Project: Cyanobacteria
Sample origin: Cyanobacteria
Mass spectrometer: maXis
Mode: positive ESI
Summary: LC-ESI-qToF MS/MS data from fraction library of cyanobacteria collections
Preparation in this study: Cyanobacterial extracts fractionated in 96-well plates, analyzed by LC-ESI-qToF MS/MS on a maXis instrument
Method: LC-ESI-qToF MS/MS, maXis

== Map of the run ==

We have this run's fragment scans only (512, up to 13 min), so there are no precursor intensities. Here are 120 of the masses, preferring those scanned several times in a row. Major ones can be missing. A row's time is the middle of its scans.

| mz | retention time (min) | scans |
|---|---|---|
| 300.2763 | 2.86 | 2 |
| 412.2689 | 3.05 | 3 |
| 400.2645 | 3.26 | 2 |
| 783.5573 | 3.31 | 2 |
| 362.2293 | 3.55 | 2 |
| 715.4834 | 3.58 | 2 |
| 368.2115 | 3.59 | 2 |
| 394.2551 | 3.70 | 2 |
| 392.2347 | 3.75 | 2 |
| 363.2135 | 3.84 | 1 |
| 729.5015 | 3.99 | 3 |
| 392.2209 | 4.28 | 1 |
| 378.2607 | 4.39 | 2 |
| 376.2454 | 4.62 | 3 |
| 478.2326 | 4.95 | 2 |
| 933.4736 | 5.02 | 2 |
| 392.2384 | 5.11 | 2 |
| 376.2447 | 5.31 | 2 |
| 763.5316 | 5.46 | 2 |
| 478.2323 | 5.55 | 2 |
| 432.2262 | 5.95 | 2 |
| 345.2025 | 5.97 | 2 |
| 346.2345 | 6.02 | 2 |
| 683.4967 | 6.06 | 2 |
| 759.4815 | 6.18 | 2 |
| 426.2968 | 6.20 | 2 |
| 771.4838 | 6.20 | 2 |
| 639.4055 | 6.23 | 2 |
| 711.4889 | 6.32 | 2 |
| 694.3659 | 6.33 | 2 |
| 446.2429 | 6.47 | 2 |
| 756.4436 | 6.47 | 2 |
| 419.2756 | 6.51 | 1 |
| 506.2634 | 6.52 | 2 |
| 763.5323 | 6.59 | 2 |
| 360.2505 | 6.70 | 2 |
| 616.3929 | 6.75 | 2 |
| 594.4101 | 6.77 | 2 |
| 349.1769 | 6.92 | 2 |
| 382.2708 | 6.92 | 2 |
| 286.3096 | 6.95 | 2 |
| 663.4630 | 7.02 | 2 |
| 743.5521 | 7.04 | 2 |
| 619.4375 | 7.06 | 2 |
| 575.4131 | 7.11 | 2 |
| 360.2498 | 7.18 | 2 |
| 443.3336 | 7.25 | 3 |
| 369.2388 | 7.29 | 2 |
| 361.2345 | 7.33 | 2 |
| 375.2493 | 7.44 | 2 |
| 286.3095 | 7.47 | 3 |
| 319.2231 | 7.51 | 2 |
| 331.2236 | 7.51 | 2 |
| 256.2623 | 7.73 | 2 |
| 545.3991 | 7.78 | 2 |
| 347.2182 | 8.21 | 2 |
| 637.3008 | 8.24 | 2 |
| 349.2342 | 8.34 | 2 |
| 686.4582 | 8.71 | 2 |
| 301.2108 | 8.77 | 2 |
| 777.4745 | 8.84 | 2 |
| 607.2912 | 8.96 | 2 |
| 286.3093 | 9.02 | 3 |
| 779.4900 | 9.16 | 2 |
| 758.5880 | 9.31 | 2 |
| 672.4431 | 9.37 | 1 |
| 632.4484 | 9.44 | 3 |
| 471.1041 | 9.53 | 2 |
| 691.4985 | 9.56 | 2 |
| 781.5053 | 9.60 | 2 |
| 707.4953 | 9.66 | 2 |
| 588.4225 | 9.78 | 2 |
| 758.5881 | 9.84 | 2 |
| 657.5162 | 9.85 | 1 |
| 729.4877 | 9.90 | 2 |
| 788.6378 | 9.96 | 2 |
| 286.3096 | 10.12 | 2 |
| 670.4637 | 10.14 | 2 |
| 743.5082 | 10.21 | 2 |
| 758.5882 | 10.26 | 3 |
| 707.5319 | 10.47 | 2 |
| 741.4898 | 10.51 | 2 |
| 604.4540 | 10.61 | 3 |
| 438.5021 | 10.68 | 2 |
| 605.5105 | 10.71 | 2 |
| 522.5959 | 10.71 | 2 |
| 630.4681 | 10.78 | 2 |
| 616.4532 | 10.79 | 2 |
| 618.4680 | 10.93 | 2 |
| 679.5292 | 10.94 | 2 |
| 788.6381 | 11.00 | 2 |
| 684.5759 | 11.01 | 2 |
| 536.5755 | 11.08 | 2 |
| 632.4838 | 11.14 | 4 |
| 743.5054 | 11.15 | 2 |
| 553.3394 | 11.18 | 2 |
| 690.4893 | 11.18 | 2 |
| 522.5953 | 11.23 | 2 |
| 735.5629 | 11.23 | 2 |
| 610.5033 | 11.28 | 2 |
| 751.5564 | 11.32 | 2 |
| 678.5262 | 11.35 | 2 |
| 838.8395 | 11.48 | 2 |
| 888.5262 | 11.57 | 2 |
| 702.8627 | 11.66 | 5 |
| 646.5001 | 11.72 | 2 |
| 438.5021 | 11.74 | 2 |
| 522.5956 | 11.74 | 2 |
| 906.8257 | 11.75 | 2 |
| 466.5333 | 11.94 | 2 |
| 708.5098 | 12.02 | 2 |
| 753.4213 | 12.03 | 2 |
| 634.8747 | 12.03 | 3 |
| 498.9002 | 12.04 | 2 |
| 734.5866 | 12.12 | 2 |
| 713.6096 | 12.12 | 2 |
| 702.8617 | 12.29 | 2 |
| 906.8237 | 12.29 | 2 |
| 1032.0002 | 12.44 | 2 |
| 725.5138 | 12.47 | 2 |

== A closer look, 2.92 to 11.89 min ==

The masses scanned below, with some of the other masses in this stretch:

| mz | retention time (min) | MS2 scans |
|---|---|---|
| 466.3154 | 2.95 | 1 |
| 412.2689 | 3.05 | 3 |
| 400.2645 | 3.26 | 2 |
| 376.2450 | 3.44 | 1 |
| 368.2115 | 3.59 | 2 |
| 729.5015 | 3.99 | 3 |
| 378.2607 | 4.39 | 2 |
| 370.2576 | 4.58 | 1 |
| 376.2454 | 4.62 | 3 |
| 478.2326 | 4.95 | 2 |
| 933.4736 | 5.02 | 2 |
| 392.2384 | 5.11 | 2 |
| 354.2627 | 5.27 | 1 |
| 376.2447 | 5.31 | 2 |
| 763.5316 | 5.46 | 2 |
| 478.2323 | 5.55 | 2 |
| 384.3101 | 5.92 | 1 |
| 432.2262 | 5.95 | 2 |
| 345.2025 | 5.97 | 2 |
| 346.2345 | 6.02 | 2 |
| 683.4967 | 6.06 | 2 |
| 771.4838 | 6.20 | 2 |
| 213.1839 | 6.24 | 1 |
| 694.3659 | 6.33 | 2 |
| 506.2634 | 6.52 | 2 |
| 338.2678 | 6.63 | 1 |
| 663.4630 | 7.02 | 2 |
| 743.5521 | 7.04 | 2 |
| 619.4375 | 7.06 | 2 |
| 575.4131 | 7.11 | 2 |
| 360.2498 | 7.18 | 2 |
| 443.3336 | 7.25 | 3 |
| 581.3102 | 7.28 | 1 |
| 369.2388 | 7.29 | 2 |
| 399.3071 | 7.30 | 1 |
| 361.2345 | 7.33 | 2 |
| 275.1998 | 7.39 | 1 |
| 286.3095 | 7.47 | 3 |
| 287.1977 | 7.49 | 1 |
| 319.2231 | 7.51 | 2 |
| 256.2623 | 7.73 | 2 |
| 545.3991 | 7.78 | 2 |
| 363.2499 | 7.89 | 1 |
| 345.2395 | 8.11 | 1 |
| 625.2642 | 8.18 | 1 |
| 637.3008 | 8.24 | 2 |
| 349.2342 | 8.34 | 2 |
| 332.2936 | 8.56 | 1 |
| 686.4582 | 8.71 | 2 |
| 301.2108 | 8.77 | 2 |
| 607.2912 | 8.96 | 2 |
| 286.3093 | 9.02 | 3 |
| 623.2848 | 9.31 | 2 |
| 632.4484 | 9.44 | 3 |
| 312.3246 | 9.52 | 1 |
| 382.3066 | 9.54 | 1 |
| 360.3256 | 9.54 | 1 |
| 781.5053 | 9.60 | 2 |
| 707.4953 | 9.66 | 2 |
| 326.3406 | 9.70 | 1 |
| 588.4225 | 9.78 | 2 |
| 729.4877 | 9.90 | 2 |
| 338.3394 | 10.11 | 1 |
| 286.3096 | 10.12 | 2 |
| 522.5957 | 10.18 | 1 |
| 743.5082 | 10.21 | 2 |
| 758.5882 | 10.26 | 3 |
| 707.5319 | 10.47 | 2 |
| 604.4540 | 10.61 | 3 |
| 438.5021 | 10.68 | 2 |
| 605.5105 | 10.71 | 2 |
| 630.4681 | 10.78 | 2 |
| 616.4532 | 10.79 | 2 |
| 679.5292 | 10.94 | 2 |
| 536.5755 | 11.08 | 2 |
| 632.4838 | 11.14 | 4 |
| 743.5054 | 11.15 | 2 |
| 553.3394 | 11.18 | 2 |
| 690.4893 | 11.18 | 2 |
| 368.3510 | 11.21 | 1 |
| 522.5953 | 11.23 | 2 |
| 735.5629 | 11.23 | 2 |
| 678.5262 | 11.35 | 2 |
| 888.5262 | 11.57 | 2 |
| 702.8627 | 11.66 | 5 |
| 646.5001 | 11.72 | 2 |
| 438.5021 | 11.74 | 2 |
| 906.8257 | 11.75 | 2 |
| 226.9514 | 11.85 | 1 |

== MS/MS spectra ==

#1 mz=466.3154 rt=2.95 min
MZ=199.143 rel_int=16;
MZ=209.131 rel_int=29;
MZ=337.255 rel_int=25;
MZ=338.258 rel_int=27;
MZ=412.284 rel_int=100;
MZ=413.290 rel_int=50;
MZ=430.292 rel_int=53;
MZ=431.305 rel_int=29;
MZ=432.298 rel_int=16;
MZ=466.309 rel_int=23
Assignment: glycocholic acid, CC(CCC(=O)NCC(=O)O)C1CCC2C3C(O)CC4CC(O)CCC4(C)C3CC(O)C12C or a close isomer (C26H43NO6, [M+H]+). Likely class: Steroids and steroid derivatives.
Assigned peaks: 209.131: C16H17+ | 412.284: C26H38NO3+ | 430.292: C26H40NO4+
Structure candidates for C26H43NO6 [M+H]+, most likely first: glycocholic acid, CC(CCC(=O)NCC(=O)O)C1CCC2C3C(O)CC4CC(O)CCC4(C)C3CC(O)C12C (45%) | CC(CCC(=O)NCC(=O)O)C1CCC2C3(O)CCC4CC(O)CCC4(C)C3CC(O)C12C (9%) | glycohyocholic acid, CC(CCC(=O)NCC(=O)O)C1CCC2C3C(O)C(O)C4CC(O)CCC4(C)C3CCC12C (6%) | CC(CCC(=O)O)C1CCC2C3C(O)CC4CC(O)CC(C(=O)CN)C4(C)C3CC(O)C12C (3%) | not listed (37%)

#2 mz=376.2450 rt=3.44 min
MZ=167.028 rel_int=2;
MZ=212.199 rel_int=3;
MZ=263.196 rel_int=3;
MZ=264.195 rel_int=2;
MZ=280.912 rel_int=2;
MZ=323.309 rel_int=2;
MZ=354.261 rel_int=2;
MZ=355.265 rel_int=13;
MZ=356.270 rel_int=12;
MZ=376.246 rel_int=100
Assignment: Tentative composition C20H35NNaO4+. This ion alone may not settle the call.

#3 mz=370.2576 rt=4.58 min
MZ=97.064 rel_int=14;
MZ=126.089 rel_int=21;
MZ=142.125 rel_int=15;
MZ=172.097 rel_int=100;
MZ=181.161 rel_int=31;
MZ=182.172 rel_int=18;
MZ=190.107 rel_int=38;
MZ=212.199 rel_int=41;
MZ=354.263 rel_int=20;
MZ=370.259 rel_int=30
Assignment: Tentative composition C20H36NO5+.
Assigned peaks: 97.064: C6H9O+ | 172.097: C8H14NO3+ | 190.107: C8H16NO4+ | 212.199: C13H26NO+ | 370.259: C20H36NO5+ (precursor)

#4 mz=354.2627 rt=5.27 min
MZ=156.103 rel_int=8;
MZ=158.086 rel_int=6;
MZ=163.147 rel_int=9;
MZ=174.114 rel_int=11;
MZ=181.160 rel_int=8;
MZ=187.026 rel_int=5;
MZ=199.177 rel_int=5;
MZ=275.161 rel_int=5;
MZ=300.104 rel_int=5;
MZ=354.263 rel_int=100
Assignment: Tentative composition C20H36NO4+.

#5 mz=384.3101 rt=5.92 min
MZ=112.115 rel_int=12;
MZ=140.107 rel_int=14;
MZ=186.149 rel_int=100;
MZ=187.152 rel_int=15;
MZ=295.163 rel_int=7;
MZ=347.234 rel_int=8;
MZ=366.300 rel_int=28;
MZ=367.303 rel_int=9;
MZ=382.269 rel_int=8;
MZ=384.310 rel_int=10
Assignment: Tentative composition C22H42NO4+.
Assigned peaks: 140.107: C8H14NO+ | 186.149: C10H20NO2+ | 366.300: C22H40NO3+ | 384.310: C22H42NO4+ (precursor)

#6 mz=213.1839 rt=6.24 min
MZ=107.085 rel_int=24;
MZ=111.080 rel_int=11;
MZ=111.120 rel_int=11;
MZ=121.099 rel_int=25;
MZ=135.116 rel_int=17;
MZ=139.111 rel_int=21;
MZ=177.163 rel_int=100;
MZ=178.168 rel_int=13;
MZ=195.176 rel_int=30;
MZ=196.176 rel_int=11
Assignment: The ion is C13H25O2+. Likely class: Lactones.
Assigned peaks: 107.085: C8H11+ | 111.080: C7H11O+ | 135.116: C10H15+ | 139.111: C9H15O+ | 177.163: C13H21+ | 195.176: C13H23O+
Structure candidates for C13H24O2 [M+H]+, most likely first: delta-Tridecalactone, CCCCCCCCC1CCCC(=O)O1 (19%) | not listed (81%)

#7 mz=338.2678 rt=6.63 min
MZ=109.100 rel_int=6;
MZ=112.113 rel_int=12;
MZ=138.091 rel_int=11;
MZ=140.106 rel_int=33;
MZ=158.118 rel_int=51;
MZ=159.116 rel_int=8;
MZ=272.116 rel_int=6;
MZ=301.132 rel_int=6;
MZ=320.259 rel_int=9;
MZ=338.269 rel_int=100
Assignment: The ion is C20H36NO3+.
Assigned peaks: 109.100: C8H13+ | 112.113: C7H14N+ | 138.091: C8H12NO+ | 140.106: C8H14NO+ | 158.118: C8H16NO2+ | 159.116: C12H15+ | 320.259: C20H34NO2+ | 338.269: C20H36NO3+ (precursor)
Structure candidates for C20H35NO3 [M+H]+, most likely first: Palmyrolide A, CC1CCCC(=O)N(C)C=CCCC(C)C(=O)OC(C(C)(C)C)C1 (15%) | not listed (85%)

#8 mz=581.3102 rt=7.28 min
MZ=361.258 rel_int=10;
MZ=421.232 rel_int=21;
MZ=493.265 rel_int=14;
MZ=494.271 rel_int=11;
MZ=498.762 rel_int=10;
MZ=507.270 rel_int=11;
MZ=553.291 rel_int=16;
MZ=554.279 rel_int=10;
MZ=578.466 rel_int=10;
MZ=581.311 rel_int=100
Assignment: Tentative composition C35H41N4O4+. A better scan would help confirm this.
Assigned peaks: 361.258: C20H33N4O2+ | 421.232: C27H33O4+ | 493.265: C31H33N4O2+ | 494.271: C33H36NO3+ | 507.270: C32H35N4O2+ | 581.311: C35H41N4O4+ (precursor)

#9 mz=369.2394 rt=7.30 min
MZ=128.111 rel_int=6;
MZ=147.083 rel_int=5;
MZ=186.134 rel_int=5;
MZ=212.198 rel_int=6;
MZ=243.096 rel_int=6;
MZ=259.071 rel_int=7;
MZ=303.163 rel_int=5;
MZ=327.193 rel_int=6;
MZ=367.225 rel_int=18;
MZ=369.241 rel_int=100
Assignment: Tentative composition C22H34NaO3+. This ion alone may not settle the call.

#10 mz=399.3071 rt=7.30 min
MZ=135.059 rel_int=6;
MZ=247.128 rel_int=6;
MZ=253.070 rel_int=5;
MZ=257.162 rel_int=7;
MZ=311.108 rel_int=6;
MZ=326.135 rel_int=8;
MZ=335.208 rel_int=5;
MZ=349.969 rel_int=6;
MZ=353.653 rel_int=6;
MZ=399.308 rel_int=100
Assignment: Tentative composition C21H44NaO5+. This ion alone may not settle the call.

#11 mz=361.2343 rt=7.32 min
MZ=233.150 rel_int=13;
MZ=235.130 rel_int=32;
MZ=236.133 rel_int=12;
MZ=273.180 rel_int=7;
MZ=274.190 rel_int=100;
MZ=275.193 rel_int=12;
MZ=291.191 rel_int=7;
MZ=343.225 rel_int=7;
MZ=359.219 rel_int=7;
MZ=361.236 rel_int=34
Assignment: Ion C20H34NaO4+, likely [M+Na]+ of C20H34O4; structure open.
Assigned peaks: 233.150: C13H22NaO2+ | 273.180: C16H26NaO2+ | 291.191: C16H28NaO3+ | 343.225: C20H32NaO3+ | 361.236: C20H34NaO4+ (precursor)

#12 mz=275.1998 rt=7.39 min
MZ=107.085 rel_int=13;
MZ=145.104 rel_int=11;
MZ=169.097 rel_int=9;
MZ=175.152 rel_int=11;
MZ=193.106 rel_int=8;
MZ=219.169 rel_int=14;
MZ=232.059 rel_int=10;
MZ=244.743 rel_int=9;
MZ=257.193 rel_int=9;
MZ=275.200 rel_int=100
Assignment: Tentative composition C18H27O2+. A better scan would help confirm this.

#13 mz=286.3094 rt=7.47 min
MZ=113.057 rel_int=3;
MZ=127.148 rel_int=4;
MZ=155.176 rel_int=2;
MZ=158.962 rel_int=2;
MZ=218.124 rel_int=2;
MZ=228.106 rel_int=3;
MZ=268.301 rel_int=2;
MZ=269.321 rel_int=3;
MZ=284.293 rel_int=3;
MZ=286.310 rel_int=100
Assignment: Tentative composition C18H40NO+.

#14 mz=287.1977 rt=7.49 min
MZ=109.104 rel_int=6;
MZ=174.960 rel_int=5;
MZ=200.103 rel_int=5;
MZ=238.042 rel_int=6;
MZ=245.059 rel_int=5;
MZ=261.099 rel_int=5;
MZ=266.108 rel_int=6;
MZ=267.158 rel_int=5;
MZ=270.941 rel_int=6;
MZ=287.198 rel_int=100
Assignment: Tentative composition C17H28NaO2+. This ion alone may not settle the call.

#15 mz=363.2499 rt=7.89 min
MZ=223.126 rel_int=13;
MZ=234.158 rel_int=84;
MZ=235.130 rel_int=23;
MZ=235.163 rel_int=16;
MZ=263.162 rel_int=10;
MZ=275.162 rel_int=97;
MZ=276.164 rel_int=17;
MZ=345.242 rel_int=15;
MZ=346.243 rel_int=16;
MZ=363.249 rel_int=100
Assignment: Ion C20H36NaO4+, likely [M+Na]+ of C20H36O4; structure open.
Assigned peaks: 235.130: C12H20NaO3+ | 263.162: C14H24NaO3+ | 275.162: C15H24NaO3+ | 345.242: C20H34NaO3+ | 363.249: C20H36NaO4+ (precursor)

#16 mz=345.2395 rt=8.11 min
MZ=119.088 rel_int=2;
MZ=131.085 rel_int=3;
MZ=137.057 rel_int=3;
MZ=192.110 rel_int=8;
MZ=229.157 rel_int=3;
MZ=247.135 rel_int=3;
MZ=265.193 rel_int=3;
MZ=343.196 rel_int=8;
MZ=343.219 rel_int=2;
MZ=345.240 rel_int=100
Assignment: Tentative composition C20H34NaO3+. This ion alone may not settle the call.

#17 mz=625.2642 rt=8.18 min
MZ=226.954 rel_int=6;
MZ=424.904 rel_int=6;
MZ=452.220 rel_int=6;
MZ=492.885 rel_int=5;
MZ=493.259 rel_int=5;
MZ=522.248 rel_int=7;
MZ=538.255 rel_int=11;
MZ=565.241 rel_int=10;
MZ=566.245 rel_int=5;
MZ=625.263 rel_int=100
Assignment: Tentative composition C32H42NaO11+.
Assigned peaks: 565.241: C30H38NaO9+ | 625.263: C32H42NaO11+ (precursor)

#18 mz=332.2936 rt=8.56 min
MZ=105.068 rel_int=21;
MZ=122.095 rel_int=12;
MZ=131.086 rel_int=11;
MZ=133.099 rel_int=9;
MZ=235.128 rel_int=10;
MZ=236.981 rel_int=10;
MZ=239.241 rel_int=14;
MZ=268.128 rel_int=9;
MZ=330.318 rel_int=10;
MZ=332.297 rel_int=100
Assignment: Tentative composition C22H38NO+. A better scan would help confirm this.

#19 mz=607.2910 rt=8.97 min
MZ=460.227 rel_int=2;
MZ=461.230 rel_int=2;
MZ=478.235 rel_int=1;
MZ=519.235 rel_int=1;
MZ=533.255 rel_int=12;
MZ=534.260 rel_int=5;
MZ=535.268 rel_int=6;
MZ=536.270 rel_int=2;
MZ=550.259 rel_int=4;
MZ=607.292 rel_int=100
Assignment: Tentative composition C36H39N4O5+. This ion alone may not settle the call.
Assigned peaks: 519.235: C32H31N4O3+ | 533.255: C33H33N4O3+ | 535.268: C33H35N4O3+ | 550.259: C35H36NO5+ | 607.292: C36H39N4O5+ (precursor)

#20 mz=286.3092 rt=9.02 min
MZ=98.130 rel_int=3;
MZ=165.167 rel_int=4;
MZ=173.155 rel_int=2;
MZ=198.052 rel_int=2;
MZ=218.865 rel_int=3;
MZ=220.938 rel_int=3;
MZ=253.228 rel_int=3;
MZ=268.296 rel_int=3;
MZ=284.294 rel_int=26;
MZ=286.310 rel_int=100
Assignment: The ion is C18H40NO+. A better scan would help confirm this.

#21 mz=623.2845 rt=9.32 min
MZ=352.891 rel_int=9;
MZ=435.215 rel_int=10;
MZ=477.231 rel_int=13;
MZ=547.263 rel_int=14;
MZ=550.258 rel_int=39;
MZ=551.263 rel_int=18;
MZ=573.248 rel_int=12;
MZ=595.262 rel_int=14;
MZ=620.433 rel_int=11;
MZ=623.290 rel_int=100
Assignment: Ion C36H39N4O6+, likely [M+H]+ of C36H38N4O6; structure open. A better scan would help confirm this.
Assigned peaks: 547.263: C35H35N2O4+ | 550.258: C35H36NO5+ | 573.248: C35H33N4O4+ | 623.290: C36H39N4O6+ (precursor)

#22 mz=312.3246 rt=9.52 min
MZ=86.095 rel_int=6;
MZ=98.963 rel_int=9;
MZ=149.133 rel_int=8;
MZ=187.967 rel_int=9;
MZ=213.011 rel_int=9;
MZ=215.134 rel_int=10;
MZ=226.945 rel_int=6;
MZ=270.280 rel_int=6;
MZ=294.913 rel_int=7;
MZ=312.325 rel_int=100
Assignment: Tentative composition C20H42NO+. A better scan would help confirm this.

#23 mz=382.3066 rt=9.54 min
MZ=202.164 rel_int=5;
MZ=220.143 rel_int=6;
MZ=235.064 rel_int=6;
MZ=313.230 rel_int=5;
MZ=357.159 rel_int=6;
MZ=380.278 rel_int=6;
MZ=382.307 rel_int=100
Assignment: Tentative composition C24H41NNaO+. This ion alone may not settle the call.

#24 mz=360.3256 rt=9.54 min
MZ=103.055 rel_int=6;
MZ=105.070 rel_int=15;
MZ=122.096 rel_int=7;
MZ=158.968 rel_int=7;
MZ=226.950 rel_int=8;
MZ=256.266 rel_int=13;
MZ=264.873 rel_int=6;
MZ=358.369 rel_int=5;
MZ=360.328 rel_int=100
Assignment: Tentatively C16 0 N-Acyl 2-phenylethylamine, CCCCCCCCCCCCCCCC(=O)NCCc1ccccc1 or a related isomer (C24H41NO, [M+H]+).
Assigned peaks: 103.055: C8H7+ | 105.070: C8H9+ | 122.096: C8H12N+ | 256.266: C16H34NO+ | 360.328: C24H42NO+ (precursor)

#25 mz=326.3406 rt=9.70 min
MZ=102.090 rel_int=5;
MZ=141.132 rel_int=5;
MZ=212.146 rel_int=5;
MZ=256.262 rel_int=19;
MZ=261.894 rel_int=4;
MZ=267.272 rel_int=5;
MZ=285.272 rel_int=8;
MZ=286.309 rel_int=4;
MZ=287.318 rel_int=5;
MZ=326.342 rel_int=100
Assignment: Tentatively amylamine-C16:0, CCCCCCCCCCCCCCCC(=O)NCCCCC or a related isomer (C21H43NO, [M+H]+).

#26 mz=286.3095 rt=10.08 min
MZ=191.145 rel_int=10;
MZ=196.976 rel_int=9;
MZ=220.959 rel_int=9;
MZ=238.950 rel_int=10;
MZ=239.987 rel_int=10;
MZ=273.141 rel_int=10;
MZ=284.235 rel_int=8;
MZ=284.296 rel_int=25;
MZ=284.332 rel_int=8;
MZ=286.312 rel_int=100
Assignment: The ion is C18H40NO+. A better scan would help confirm this.

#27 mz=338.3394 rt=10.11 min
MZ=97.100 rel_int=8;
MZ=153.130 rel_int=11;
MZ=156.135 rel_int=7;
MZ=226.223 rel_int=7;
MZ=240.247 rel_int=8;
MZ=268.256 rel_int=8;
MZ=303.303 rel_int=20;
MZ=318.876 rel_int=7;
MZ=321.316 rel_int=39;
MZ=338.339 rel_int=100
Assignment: Likely the lipid FA 22:1 amide (C22H43NO, [M+H]+).

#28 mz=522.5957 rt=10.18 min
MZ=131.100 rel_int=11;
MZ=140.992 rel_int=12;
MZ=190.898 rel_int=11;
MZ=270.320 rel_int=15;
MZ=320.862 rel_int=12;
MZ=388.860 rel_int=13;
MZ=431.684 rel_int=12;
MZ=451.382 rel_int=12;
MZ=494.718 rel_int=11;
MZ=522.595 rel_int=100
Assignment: Tentative composition C36H76N+. A better scan would help confirm this. Much of the strong signal is not assigned to this ion.

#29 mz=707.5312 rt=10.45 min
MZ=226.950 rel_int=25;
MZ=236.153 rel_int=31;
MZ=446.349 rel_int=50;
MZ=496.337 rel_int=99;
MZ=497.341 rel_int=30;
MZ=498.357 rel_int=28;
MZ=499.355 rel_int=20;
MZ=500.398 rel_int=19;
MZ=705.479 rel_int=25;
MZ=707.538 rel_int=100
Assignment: Tentative composition C38H75O11+. This ion alone may not settle the call. Much of the strong signal is not assigned to this ion.

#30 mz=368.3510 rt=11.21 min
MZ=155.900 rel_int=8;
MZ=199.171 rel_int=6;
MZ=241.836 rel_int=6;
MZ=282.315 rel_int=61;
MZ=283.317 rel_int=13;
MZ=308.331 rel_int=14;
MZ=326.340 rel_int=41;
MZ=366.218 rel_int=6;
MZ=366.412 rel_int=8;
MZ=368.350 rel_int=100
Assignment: The ion is C23H46NO2+.
Assigned peaks: 199.171: C12H23O2+ | 282.315: C19H40N+ | 308.331: C21H42N+ | 326.340: C21H44NO+ | 368.350: C23H46NO2+ (precursor)

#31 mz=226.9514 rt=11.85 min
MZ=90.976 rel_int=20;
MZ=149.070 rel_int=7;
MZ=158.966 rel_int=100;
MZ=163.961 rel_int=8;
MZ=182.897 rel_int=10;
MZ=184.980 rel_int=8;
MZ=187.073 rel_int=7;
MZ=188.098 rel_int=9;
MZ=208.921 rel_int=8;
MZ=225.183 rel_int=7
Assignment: Likely salt cluster ion.

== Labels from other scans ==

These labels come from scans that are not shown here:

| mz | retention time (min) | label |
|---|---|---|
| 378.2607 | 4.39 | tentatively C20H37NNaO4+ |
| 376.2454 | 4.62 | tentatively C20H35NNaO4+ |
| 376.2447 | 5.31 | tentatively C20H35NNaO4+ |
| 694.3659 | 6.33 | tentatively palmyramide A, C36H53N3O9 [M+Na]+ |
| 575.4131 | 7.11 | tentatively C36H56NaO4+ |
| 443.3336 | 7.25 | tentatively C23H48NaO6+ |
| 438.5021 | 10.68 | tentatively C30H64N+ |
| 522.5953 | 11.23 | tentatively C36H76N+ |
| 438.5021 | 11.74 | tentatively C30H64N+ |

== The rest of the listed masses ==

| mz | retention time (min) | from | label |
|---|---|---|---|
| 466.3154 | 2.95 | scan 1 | glycocholic acid or an isomer, C26H43NO6 [M+H]+ |
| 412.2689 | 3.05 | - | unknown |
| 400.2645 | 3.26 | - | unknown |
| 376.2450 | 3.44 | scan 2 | tentatively C20H35NNaO4+ |
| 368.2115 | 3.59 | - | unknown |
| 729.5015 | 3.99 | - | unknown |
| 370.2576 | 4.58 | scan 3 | tentatively C20H36NO5+ |
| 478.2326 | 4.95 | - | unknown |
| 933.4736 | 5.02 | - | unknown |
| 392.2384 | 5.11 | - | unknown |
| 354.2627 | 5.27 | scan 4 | tentatively C20H36NO4+ |
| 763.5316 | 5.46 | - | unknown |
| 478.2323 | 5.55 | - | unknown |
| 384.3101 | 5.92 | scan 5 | tentatively C22H42NO4+ |
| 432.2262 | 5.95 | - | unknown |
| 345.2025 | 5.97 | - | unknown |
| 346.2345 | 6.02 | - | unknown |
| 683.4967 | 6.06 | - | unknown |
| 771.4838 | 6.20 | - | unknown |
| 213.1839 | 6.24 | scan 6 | C13H25O2+ |
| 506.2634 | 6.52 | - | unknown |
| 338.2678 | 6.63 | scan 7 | C20H36NO3+ |
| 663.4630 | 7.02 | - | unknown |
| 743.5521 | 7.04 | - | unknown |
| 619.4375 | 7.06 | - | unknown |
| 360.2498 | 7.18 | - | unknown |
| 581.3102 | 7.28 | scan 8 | tentatively C35H41N4O4+ |
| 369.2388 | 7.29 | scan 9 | tentatively C22H34NaO3+ |
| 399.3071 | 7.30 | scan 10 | tentatively C21H44NaO5+ |
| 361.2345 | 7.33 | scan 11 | probably C20H34O4 [M+Na]+ |
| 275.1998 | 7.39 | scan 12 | tentatively C18H27O2+ |
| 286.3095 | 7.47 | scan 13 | tentatively C18H40NO+ |
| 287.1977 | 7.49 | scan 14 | tentatively C17H28NaO2+ |
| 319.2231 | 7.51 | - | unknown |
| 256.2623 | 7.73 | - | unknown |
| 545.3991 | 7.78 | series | likely an ethoxylated polymer, in a series with steps of C2H4O |
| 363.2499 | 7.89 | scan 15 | probably C20H36O4 [M+Na]+ |
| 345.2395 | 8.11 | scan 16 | tentatively C20H34NaO3+ |
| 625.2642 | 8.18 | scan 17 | tentatively C32H42NaO11+ |
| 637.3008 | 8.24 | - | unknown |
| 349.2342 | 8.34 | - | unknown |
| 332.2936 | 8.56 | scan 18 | tentatively C22H38NO+ |
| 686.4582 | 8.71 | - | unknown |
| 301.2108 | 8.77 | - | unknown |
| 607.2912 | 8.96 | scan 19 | tentatively C36H39N4O5+ |
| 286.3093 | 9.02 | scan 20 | probably C18H40NO+ |
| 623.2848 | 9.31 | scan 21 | probably C36H38N4O6 [M+H]+ |
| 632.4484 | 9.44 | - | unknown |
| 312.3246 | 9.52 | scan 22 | tentatively C20H42NO+ |
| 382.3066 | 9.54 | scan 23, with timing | probably [M+Na]+ of the molecule that gives 360.3256 (tentatively C16 0 N-Acyl 2-phenylethylamine or an isomer) |
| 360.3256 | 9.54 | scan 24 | tentatively C16 0 N-Acyl 2-phenylethylamine or an isomer, C24H41NO [M+H]+ |
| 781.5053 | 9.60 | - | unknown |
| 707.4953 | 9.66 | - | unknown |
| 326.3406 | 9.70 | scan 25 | tentatively amylamine-C16:0 or an isomer, C21H43NO [M+H]+, usually a lab contaminant |
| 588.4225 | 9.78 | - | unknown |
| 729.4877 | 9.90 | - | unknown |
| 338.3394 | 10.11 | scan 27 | likely FA 22:1 amide, C22H43NO [M+H]+, usually a lab contaminant |
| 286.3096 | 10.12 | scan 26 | probably C18H40NO+ |
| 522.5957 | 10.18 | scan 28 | tentatively C36H76N+ (the spectrum may be mixed) |
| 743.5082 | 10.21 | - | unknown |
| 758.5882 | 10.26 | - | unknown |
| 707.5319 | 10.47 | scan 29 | tentatively C38H75O11+ (the spectrum may be mixed) |
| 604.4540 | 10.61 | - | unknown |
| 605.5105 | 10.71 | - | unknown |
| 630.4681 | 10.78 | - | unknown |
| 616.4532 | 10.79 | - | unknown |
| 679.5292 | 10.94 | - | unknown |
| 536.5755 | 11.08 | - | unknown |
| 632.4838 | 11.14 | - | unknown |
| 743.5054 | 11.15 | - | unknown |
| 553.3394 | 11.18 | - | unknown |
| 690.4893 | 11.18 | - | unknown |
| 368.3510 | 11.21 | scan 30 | C23H46NO2+ |
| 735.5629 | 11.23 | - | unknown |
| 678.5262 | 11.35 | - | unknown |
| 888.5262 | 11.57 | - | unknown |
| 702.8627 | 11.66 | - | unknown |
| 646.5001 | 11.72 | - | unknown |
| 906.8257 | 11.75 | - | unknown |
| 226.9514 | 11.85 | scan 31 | probably a salt cluster ion |

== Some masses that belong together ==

- At 9.54 min, 2 masses probably come from one molecule, tentatively C16 0 N-Acyl 2-phenylethylamine or an isomer (C24H41NO): 360.3256 [M+H]+ and 382.3066 [M+Na]+.